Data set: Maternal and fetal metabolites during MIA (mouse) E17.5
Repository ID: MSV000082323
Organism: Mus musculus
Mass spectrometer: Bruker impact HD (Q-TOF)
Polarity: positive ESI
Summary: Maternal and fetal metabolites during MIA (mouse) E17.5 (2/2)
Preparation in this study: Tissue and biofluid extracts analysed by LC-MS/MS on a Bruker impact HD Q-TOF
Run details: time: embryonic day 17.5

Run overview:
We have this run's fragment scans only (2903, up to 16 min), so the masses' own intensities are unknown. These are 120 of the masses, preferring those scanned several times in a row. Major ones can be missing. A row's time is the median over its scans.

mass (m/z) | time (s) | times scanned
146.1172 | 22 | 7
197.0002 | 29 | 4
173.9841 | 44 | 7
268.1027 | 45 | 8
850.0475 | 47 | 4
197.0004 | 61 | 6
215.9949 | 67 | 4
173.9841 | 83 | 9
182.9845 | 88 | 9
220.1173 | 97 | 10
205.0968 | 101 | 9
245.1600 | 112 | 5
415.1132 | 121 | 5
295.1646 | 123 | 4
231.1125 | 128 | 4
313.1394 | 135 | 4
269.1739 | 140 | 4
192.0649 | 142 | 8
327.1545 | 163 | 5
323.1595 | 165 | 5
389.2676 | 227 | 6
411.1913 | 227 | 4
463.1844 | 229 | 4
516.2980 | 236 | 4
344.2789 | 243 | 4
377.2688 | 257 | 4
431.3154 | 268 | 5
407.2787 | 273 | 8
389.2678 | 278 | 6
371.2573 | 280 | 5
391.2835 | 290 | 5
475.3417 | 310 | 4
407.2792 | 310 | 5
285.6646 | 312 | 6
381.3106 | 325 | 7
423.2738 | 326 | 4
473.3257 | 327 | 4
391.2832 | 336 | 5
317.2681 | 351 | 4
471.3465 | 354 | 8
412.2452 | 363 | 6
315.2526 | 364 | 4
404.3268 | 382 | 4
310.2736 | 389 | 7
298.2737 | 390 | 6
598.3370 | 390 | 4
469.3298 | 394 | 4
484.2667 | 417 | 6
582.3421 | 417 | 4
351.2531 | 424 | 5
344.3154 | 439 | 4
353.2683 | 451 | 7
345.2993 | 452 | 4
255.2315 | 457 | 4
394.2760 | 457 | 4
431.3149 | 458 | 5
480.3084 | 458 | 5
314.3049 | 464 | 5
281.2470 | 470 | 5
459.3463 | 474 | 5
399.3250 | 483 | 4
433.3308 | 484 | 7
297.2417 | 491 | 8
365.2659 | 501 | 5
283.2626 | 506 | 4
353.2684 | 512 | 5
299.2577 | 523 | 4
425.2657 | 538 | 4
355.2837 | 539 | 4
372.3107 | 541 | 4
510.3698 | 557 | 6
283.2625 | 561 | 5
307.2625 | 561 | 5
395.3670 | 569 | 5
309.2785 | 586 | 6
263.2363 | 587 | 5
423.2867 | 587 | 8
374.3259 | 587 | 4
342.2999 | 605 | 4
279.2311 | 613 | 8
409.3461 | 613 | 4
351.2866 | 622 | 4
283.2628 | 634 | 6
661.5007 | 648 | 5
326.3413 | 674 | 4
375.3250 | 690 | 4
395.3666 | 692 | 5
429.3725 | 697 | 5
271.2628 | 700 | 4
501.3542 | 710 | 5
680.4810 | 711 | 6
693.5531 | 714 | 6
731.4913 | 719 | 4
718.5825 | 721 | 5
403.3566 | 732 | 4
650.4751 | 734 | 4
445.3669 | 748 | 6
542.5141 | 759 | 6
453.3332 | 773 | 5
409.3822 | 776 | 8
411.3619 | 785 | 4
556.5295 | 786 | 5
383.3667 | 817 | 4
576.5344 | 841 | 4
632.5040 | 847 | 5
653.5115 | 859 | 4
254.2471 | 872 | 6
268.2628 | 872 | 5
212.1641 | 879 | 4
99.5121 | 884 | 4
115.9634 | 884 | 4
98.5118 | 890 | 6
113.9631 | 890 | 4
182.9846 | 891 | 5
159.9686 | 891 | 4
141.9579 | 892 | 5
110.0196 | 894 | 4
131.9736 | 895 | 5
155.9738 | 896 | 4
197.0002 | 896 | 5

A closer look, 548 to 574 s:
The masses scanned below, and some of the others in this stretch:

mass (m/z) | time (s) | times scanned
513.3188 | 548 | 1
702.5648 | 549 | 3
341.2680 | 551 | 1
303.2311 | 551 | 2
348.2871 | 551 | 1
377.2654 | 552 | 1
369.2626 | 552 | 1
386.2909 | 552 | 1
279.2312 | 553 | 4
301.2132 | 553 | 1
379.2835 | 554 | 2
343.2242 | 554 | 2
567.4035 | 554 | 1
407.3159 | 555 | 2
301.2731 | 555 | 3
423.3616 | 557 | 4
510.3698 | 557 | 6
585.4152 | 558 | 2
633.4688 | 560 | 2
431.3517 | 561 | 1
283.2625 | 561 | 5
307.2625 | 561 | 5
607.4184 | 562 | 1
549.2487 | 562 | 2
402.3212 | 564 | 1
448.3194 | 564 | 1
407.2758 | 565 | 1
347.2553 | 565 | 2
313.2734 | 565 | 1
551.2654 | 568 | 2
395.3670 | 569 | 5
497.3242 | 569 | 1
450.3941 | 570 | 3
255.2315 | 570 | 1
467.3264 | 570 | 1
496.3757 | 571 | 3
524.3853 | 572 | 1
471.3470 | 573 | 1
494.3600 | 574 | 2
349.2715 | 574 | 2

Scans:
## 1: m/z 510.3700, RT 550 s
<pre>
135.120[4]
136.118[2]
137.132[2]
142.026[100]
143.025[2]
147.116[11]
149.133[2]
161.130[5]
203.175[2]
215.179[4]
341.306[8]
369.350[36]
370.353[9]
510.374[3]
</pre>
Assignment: [M+H]+ of C29H52NO4P; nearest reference CC(C)CCCC(C)C1CCC2C3CC=C4CC(OP(=O)(O)OCCN)CCC4(C)C3CCC12C, or a close isomer.
Assigned peaks:
- 510.374 C29H53NO4P+ (precursor)
- 369.350 C27H45+
- 215.179 C16H23+
- 147.116 C11H15+
- 142.026 C2H9NO4P+
- 137.132 C10H17+

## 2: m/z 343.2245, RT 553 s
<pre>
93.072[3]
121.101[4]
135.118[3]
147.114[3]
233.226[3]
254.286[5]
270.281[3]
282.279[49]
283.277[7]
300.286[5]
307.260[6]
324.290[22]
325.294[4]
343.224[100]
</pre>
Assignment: Best ion formula, uncertain: C20H32NaO3+. This ion alone may not settle the call.

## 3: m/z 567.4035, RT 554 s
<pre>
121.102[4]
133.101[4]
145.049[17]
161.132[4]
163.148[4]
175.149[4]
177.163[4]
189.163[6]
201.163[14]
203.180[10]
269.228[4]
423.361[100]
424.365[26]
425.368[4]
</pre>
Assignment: Best ion formula, uncertain: C36H55O5+. Class: Prenol lipids.
Assigned peaks:
- 423.361 C30H47O+
- 203.180 C15H23+
- 201.163 C15H21+
- 189.163 C14H21+
- 177.163 C13H21+
- 163.148 C12H19+
- 145.049 C6H9O4+
- 121.102 C9H13+
Chance of each structure for C36H56O6 [M+H-H2O]+:
- 0.14 CC1=C(O)C(=O)CC(OC2CC(C)(C)CC3C4=CCC5C6(C)CCC(O)C(C)(CO)C6CCC5(C)C4(C)CCC23C)O1
- 0.86 none of these

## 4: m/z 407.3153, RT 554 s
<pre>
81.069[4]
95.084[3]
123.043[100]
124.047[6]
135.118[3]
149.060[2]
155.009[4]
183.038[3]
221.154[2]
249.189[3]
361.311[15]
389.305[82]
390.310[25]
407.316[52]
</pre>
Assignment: Likely formula C25H42O4 ([M+H]+, ion C25H43O4+).
Assigned peaks:
- 407.316 C25H43O4+ (precursor)
- 389.305 C25H41O3+ loss of H2O
- 123.043 C7H7O2+
- 81.069 C6H9+
Chance of each structure for C25H42O4 [M+H]+:
- 0.10 O=C(O)CCCCCCCCCCCCCCCCCCc1cc(O)cc(O)c1 (in silico)
- 0.90 none of these

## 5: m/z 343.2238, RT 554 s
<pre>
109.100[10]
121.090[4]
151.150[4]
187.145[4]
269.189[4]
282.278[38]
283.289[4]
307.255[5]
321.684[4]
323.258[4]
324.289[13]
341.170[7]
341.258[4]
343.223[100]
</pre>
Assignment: Best ion formula, uncertain: C20H32NaO3+. This ion alone may not settle the call.

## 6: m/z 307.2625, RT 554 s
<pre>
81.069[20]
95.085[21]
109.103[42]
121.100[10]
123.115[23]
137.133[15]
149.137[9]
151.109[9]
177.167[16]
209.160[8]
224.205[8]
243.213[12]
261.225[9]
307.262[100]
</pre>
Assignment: Ion formula C20H35O2+; adduct and structure open.

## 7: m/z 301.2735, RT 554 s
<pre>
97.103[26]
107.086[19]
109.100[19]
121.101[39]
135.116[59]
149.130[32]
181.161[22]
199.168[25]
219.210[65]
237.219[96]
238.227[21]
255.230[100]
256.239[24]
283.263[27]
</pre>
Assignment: Likely formula C18H36O3 ([M+H]+, ion C18H37O3+). Class: Fatty Acyls.
Assigned peaks:
- 283.263 C18H35O2+ loss of H2O
- 255.230 C16H31O2+ loss of C2H6O
- 237.219 C16H29O+
- 219.210 C16H27+
- 199.168 C12H23O2+
- 135.116 C10H15+
- 121.101 C9H13+
- 109.100 C8H13+
- 107.086 C8H11+
Chance of each structure for C18H36O3 [M+H]+:
- 0.06 ethyl 10-hydroxyhexadecanoate, CCCCCCC(O)CCCCCCCCC(=O)OCC
- 0.05 ethyl 11-hydroxyhexadecanoate, CCCCCC(O)CCCCCCCCCC(=O)OCC
- 0.04 ethyl 16-hydroxyhexadecanoate, CCOC(=O)CCCCCCCCCCCCCCCO
- 0.85 none of these

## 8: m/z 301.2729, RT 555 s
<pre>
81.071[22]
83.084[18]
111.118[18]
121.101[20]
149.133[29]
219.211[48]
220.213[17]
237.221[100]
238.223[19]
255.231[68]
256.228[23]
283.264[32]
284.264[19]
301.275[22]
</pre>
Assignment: Best ion formula, uncertain: C18H37O3+. This ion alone may not settle the call.
Assigned peaks:
- 301.275 C18H37O3+ (precursor)
- 255.231 C16H31O2+ loss of C2H6O
- 237.221 C16H29O+
- 219.211 C16H27+
- 149.133 C11H17+
- 121.101 C9H13+
- 83.084 C6H11+

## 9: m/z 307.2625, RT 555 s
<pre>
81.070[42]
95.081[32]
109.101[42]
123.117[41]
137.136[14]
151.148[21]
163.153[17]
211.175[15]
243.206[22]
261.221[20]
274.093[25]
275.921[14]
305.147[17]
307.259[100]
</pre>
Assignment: Mass differences fit C2H6O to 261.221. Fragments with one fitting formula: 109.101 C8H13+.

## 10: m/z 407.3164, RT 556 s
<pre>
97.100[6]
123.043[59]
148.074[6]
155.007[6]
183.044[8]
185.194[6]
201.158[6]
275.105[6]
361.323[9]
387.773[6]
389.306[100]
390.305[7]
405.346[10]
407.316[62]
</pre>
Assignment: Ion formula C25H43O4+; adduct and structure open. This scan alone may not settle the call.

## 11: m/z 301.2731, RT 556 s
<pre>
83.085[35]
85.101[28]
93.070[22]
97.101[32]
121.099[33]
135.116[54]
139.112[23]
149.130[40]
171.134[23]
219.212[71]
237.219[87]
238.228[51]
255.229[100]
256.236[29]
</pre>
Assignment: Ion formula C18H37O3+; adduct and structure open. This ion alone may not settle the call.

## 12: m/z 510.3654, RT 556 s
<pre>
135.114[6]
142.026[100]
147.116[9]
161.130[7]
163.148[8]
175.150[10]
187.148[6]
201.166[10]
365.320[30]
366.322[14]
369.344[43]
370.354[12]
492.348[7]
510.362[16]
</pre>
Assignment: Mass differences fit C2H8NO4P to 369.344. Fragments with one fitting formula: 163.148 C12H19+, 147.116 C11H15+.

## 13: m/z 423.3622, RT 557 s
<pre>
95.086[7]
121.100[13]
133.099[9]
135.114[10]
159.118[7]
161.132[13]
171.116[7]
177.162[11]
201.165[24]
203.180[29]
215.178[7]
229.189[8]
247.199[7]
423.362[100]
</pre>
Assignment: Best ion formula, uncertain: C30H47O+.

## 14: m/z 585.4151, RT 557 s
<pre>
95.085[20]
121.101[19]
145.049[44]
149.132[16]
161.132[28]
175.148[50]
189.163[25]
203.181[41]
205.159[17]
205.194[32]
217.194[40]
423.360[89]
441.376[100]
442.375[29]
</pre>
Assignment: Best ion formula, uncertain: C36H57O6+.
Assigned peaks:
- 423.360 C30H47O+
- 217.194 C16H25+
- 205.194 C15H25+
- 205.159 C14H21O+
- 189.163 C14H21+
- 175.148 C13H19+
- 161.132 C12H17+
- 149.132 C11H17+
- 145.049 C6H9O4+
- 121.101 C9H13+
- 95.085 C7H11+

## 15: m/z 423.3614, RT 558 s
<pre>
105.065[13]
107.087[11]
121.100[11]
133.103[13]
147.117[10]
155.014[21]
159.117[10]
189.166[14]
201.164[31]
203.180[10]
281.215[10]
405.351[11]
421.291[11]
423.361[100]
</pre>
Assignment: Ion formula C30H47O+; adduct and structure open.

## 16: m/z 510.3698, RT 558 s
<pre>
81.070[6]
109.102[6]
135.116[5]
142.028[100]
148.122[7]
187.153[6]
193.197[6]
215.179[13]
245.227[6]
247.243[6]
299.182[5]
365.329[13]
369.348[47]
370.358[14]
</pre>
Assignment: Likely CC(C)CCCC(C)C1CCC2C3CC=C4CC(OP(=O)(O)OCCN)CCC4(C)C3CCC12C or a close isomer (C29H52NO4P, [M+H]+). Class: Steroids and steroid derivatives.
Assigned peaks:
- 215.179 C16H23+
- 135.116 C10H15+
- 81.070 C6H9+
Chance of each structure:
- 0.32 CC(C)CCCC(C)C1CCC2C3CC=C4CC(OP(=O)(O)OCCN)CCC4(C)C3CCC12C as [M+H]+
- 0.04 CC(C)CCCC(C)C1CCC2C3CC=C4CC(OP5(=O)OCCO5)CCC4(C)C3CCC12C as [M+NH4]+
- 0.64 none of these

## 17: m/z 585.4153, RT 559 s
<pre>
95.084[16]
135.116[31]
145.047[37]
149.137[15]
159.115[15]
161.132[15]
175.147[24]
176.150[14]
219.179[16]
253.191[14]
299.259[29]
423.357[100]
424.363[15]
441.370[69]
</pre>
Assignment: Best ion formula, uncertain: C36H57O6+.

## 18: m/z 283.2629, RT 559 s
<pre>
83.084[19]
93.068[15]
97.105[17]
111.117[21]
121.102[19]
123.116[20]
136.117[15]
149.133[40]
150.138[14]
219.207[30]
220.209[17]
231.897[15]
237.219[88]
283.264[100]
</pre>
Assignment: Mass differences fit C2H6O to 237.219. Fragments with one fitting formula: 123.116 C9H15+, 111.117 C8H15+.

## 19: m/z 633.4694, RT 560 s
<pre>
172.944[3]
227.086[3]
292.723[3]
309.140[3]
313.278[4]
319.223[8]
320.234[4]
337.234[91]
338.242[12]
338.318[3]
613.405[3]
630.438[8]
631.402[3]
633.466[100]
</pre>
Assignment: Best ion formula, uncertain: C36H66NaO7+.
Assigned peaks:
- 633.466 C36H66NaO7+ (precursor)
- 337.234 C18H34NaO4+
- 319.223 C18H32NaO3+

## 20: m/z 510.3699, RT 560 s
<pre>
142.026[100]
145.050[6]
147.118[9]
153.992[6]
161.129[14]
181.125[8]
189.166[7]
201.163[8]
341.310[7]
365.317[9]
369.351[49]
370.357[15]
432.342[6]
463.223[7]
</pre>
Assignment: Likely CC(C)CCCC(C)C1CCC2C3CC=C4CC(OP(=O)(O)OCCN)CCC4(C)C3CCC12C or a close isomer (C29H52NO4P, [M+H]+). Class: Steroids and steroid derivatives.
Assigned peaks:
- 369.351 C27H45+
- 365.317 C20H46O3P+
- 201.163 C15H21+
- 142.026 C2H9NO4P+
Chance of each structure:
- 0.35 CC(C)CCCC(C)C1CCC2C3CC=C4CC(OP(=O)(O)OCCN)CCC4(C)C3CCC12C as [M+H]+
- 0.06 CC(C)CCCC(C)C1CCC2C3CC=C4CC(OP5(=O)OCCO5)CCC4(C)C3CCC12C as [M+NH4]+
- 0.59 none of these

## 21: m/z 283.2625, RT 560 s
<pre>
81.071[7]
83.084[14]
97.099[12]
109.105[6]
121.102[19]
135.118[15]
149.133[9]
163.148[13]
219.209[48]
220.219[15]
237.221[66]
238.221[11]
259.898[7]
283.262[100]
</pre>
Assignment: Ion formula C18H35O2+; adduct and structure open. This scan alone may not settle the call.

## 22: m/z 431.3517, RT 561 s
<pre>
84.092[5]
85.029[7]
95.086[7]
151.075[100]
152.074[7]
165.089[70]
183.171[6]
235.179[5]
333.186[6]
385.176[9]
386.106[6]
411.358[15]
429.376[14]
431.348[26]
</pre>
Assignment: Best ion formula, uncertain: C28H47O3+.
Assigned peaks:
- 431.348 C28H47O3+ (precursor)
- 151.075 C9H11O2+
- 85.029 C4H5O2+

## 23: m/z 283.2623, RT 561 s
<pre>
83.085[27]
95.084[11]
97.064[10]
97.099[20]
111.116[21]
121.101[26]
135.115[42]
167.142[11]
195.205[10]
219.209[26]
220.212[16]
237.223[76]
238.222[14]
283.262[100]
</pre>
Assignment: Ion formula C18H35O2+; adduct and structure open. This scan alone may not settle the call.
Assigned peaks:
- 283.262 C18H35O2+ (precursor)
- 219.209 C16H27+
- 167.142 C11H19O+
- 135.115 C10H15+
- 121.101 C9H13+
- 111.116 C8H15+
- 97.064 C6H9O+
- 83.085 C6H11+

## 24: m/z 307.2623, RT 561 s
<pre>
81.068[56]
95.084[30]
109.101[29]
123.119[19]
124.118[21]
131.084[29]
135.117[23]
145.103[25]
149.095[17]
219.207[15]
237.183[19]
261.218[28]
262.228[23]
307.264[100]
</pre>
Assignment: Fragments with one fitting formula: 109.101 C8H13+, 95.084 C7H11+.

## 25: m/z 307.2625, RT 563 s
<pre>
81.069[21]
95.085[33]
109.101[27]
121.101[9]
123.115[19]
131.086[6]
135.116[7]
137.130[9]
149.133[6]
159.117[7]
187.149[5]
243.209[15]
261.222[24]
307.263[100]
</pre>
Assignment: Likely formula C20H34O2 ([M+H]+, ion C20H35O2+).
Assigned peaks:
- 307.263 C20H35O2+ (precursor)
- 243.209 C18H27+
- 159.117 C12H15+
- 135.116 C10H15+
- 131.086 C10H11+
- 123.115 C9H15+
- 121.101 C9H13+
- 109.101 C8H13+
- 95.085 C7H11+
- 81.069 C6H9+

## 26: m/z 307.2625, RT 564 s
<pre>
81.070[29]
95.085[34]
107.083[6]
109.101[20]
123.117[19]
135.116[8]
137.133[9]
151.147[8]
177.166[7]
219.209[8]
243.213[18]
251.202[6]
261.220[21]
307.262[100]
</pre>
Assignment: Likely formula C20H34O2 ([M+H]+, ion C20H35O2+).
Assigned peaks:
- 307.262 C20H35O2+ (precursor)
- 261.220 C18H29O+ loss of C2H6O
- 219.209 C16H27+ loss of C4H8O2
- 151.147 C11H19+
- 137.133 C10H17+
- 135.116 C10H15+
- 123.117 C9H15+
- 109.101 C8H13+
- 95.085 C7H11+
- 81.070 C6H9+

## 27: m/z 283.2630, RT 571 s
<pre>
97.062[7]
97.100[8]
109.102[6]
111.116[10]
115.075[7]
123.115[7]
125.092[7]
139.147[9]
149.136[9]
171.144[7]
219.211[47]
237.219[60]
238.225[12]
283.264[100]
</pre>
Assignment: Mass differences fit C2H6O to 237.219. Fragments with one fitting formula: 115.075 C6H11O2+, 111.116 C8H15+, 97.100 C7H13+.

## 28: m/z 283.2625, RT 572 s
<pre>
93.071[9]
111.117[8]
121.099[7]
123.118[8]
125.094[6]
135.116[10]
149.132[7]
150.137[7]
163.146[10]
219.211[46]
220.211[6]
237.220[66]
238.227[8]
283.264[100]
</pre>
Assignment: Tentative formulas, best first: C18H35O2+, score 0.64. Top candidate: [M+H]+ of C18H34O2. Under C18H35O2+: fragment formulas: 237.220 C16H29O+, 219.211 C16H27+, 149.132 C11H17+, 135.116 C10H15+, 111.117 C8H15+. Mass differences fit C2H6O to 237.220.

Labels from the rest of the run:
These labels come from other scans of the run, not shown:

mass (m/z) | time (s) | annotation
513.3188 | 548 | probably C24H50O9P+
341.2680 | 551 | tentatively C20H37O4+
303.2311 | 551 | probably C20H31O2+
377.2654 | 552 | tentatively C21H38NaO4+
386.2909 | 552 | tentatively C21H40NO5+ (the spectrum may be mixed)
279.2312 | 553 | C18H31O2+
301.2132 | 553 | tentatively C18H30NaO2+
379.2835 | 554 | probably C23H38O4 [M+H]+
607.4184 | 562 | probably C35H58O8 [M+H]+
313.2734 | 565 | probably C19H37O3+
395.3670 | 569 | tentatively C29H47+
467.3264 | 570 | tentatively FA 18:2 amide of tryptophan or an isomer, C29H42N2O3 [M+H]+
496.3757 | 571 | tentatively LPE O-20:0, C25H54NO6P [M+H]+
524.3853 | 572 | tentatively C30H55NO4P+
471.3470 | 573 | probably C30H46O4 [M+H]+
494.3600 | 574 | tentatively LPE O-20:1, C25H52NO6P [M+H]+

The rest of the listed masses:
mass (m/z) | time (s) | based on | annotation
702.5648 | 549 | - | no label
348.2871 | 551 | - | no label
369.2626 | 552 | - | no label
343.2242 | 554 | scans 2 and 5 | tentatively C20H32NaO3+
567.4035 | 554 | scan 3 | tentatively C36H55O5+
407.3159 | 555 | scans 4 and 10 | probably C25H42O4 [M+H]+
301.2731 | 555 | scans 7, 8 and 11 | probably C18H36O3 [M+H]+
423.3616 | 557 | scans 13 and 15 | tentatively C30H47O+
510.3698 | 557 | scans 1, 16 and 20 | likely CC(C)CCCC(C)C1CCC2C3CC=C4CC(OP(=O)(O)OCCN)CCC4(C)C3CCC12C or an isomer, C29H52NO4P [M+H]+
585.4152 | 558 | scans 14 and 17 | tentatively C36H57O6+
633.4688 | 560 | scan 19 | tentatively C36H66NaO7+
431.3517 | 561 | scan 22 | tentatively C28H47O3+
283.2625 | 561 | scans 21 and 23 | probably C18H35O2+
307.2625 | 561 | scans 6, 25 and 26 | probably C20H34O2 [M+H]+
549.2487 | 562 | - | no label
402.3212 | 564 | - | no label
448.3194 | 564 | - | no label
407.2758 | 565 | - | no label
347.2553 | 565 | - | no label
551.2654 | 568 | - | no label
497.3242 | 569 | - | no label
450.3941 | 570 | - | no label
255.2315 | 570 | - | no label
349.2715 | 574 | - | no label